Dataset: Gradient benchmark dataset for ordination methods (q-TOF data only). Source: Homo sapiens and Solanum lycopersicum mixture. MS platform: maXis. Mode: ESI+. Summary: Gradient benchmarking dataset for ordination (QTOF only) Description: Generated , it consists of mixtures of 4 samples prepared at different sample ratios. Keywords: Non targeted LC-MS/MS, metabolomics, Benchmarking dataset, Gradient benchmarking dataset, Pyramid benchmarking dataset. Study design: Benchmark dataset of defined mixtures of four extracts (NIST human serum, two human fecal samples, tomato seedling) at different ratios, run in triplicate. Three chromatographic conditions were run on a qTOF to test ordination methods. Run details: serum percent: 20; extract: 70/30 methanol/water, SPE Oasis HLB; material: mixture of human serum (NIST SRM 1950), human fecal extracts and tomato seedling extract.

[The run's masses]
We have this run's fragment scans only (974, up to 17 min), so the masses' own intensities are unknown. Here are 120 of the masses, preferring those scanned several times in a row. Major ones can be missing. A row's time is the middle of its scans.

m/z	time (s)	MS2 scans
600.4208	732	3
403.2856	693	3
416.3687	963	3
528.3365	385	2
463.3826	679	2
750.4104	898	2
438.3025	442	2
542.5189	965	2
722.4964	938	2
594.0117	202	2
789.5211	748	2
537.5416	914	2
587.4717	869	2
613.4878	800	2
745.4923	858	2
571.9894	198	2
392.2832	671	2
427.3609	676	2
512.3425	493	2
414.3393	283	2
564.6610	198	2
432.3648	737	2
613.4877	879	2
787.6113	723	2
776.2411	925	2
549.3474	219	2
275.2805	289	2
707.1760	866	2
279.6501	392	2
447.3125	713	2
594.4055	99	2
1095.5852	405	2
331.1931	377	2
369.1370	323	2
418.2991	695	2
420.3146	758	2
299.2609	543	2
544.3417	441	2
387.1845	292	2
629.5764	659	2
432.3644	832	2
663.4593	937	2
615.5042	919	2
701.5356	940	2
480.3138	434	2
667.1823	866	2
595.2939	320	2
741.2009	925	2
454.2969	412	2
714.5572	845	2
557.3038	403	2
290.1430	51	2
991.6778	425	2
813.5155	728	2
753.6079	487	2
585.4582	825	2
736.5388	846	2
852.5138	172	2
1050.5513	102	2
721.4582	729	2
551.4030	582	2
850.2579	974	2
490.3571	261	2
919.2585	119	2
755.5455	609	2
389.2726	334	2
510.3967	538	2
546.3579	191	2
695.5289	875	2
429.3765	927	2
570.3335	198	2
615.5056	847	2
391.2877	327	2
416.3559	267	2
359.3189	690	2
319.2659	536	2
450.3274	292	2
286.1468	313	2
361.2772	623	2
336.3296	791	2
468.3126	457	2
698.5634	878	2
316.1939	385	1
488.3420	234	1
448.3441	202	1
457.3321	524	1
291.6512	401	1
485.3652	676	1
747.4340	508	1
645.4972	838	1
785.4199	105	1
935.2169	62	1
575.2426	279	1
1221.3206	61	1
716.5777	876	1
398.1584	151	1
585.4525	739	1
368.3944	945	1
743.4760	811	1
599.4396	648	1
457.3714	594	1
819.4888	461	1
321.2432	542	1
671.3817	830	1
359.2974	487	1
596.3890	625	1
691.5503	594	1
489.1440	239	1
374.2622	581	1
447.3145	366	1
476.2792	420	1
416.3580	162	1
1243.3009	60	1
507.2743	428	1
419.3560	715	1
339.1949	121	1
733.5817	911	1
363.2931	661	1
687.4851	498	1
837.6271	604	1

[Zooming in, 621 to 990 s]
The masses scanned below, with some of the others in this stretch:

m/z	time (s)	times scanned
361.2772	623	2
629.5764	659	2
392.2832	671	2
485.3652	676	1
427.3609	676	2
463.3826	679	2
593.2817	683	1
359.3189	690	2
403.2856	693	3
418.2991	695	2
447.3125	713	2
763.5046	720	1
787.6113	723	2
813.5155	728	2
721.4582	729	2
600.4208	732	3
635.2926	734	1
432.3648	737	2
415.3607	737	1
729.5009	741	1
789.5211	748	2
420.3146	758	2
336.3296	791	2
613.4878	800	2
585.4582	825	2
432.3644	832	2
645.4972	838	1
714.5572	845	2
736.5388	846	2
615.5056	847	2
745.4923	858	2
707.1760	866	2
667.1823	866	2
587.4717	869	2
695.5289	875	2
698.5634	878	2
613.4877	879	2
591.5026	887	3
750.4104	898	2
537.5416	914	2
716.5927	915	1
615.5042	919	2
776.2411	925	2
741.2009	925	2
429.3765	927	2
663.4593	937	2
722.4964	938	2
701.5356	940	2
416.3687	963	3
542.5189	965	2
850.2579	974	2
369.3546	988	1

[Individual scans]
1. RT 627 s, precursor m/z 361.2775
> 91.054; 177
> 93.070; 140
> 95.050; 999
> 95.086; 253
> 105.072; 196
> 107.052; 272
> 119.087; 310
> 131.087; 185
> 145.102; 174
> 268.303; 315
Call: Best ion formula, uncertain: C23H37O3+. Another ion of the same compound would help confirm this. Confidence 0.67.

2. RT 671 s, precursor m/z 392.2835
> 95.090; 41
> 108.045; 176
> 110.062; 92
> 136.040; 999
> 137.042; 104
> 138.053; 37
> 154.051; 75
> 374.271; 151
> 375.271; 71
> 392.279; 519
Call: Neutral losses: H2O to 374.271. Fragments with one fitting formula: 108.045 C6H6NO+. Ranked ion formulas (unconfirmed): C23H38NO4+ 0.94.

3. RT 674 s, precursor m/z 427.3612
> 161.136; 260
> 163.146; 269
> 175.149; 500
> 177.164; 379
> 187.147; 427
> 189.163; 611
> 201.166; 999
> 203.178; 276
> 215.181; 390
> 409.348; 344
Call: Neutral losses: H2O to 409.348. Ion formula C29H47O2+; adduct and structure open. This scan alone may not settle the call.

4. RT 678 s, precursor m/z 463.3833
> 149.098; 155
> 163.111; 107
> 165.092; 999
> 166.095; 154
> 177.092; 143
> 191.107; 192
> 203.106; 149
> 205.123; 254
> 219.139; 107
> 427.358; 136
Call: Neutral losses: 2 H2O to 427.358. C29H51O4+; most likely C29H50O4 as [M+H]+. No structure assigned.

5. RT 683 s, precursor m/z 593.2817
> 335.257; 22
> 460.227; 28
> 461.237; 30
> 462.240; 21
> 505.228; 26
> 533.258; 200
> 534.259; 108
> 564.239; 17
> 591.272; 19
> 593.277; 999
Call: Neutral losses: C2H4O2 to 533.258, C5H8O4 to 461.237.

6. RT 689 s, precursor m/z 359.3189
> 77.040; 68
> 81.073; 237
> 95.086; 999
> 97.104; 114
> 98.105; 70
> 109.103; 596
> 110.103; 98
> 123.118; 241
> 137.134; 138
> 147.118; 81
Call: Fragments with one fitting formula: 123.118 C9H15+, 95.086 C7H11+.

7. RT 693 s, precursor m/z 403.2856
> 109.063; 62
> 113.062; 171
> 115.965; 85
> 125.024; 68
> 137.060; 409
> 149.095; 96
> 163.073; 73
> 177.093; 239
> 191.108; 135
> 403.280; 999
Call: Fragments with one fitting formula: 125.024 C6H5O3+.

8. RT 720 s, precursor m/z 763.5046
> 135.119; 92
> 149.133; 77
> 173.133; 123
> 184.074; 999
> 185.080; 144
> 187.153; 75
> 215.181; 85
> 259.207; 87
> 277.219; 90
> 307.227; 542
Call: Fragments with one fitting formula: 173.133 C13H17+, 149.133 C11H17+.

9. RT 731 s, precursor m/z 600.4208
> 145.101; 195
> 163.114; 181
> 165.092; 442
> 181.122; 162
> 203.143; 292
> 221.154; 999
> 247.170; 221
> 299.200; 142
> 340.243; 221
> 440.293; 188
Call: Fragments with one fitting formula: 165.092 C10H13O2+, 145.101 C11H13+.

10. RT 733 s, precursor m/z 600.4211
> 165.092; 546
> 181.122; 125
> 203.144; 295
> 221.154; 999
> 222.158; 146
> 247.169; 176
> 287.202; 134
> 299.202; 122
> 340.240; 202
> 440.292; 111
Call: Unassigned.

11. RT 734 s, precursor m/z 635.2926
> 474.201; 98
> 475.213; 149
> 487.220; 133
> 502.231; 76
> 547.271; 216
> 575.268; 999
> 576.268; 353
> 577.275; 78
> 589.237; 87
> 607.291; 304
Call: Neutral losses: CO to 607.291, C2H4O2 to 575.268. Best ion formula, uncertain: C37H39N4O6+. Confidence 0.52. Class: Tetrapyrroles and derivatives.

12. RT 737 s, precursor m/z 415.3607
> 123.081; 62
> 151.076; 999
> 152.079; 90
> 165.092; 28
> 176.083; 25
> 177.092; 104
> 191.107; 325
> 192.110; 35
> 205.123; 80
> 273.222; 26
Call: Best ion formula, uncertain: C28H47O2+. Confidence 0.87. Class: Prenol lipids.

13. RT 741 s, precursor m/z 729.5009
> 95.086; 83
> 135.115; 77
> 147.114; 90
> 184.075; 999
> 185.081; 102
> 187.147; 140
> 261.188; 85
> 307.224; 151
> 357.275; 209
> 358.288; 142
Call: Fragments with one fitting formula: 95.086 C7H11+.

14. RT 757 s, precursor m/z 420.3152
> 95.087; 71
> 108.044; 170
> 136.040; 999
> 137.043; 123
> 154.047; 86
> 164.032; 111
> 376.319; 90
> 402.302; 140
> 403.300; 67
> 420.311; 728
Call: Neutral losses: H2O to 402.302. Ranked ion formulas (unconfirmed): C25H42NO4+ 0.92.

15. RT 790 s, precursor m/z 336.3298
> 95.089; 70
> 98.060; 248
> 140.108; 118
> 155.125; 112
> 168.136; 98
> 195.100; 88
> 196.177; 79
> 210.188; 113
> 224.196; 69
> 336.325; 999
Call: Ion formula C22H42NO+; adduct and structure open. This scan alone may not settle the call.

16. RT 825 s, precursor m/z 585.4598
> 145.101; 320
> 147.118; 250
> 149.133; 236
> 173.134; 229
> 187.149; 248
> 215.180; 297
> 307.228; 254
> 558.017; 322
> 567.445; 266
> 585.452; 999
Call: Neutral losses: H2O to 567.445. Ion formula C37H61O5+; adduct and structure open. Confidence 1.00. Class: Glycerolipids.

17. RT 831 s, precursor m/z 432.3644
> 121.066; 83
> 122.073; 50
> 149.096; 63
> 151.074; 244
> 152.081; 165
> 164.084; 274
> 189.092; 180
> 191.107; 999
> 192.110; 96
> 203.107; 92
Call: Fragments with one fitting formula: 152.081 C7H10N3O+, 149.096 C10H13O+, 121.066 C8H9O+. Ranked ion formulas (unconfirmed): C24H51NO3P+ 0.11.

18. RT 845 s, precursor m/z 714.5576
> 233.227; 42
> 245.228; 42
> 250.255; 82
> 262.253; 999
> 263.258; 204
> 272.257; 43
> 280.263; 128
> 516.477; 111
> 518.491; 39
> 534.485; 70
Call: C40H76NO9+; most likely C40H75NO9 as [M+H]+. No structure assigned. Confidence 0.99. Class: Sphingolipids.

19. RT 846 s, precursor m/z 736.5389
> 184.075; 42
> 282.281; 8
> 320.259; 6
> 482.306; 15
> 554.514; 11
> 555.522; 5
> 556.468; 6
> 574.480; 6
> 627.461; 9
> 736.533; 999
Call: Appears at about the same time as scan 18, and together they fit one molecule, C40H75NO9, as [M+H]+ there and [M+Na]+ here. Without that clue: Neutral losses: C6H10O5 to 574.480, C6H12O6 to 556.468.

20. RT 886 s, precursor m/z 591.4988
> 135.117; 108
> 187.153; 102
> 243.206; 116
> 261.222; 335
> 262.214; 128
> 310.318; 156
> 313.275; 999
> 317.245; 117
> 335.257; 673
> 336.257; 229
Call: Fragments with one fitting formula: 135.117 C10H15+.

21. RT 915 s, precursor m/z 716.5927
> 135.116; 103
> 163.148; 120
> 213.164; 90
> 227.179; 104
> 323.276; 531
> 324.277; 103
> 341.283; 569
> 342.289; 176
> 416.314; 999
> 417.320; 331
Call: Ion formula C44H78NO6+; adduct and structure open. Confidence 0.91. Class: Steroids and steroid derivatives.

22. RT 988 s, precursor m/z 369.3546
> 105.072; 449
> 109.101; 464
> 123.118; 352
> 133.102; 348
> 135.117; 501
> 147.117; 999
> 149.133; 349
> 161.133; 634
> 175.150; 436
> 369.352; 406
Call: Ion formula C27H45+; adduct and structure open. Confidence 1.00. Class: Steroids and steroid derivatives.

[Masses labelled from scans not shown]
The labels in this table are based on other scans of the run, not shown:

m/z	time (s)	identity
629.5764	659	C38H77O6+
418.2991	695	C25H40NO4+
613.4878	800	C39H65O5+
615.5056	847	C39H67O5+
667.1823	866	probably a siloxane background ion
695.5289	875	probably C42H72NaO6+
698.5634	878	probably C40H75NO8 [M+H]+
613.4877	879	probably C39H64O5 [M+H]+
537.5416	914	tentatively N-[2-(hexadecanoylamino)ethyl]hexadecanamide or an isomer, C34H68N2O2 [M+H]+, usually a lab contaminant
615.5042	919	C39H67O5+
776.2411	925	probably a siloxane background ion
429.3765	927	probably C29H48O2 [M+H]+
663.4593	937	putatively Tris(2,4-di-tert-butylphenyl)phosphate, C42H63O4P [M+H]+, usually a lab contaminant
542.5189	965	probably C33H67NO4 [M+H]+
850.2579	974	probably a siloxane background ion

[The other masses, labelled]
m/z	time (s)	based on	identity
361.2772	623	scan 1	tentatively C23H37O3+
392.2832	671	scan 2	unlabelled
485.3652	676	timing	probably [M+Na]+ of the molecule that gives 463.3826 (C29H50O4)
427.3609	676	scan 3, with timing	probably [M+H-2H2O]+ of the molecule that gives 463.3826 (C29H50O4)
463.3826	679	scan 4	probably C29H50O4 [M+H]+
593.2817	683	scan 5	unlabelled
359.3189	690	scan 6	unlabelled
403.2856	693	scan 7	unlabelled
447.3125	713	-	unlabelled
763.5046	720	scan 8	unlabelled
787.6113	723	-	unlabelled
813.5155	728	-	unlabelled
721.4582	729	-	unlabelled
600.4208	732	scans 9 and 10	unlabelled
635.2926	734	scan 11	tentatively C37H39N4O6+
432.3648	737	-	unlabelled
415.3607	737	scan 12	tentatively C28H47O2+
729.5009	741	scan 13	unlabelled
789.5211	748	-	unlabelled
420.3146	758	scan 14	unlabelled
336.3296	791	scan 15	probably C22H42NO+
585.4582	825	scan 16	C37H61O5+
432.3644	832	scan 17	unlabelled
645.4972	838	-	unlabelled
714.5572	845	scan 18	probably C40H75NO9 [M+H]+
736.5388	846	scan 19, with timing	probably [M+Na]+ of the molecule that gives 714.5572 (C40H75NO9)
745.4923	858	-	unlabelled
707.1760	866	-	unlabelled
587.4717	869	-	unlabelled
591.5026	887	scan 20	unlabelled
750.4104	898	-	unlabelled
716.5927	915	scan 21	C44H78NO6+
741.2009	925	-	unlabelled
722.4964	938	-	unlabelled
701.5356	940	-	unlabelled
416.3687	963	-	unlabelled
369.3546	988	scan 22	C27H45+

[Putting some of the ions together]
- At 679 s, 3 masses probably come from one molecule, C29H50O4: 463.3826 [M+H]+, 485.3652 [M+Na]+ and 427.3609 [M+H-2H2O]+.
- At 845 s, 2 masses probably come from one molecule, C40H75NO9: 714.5572 [M+H]+ and 736.5388 [M+Na]+.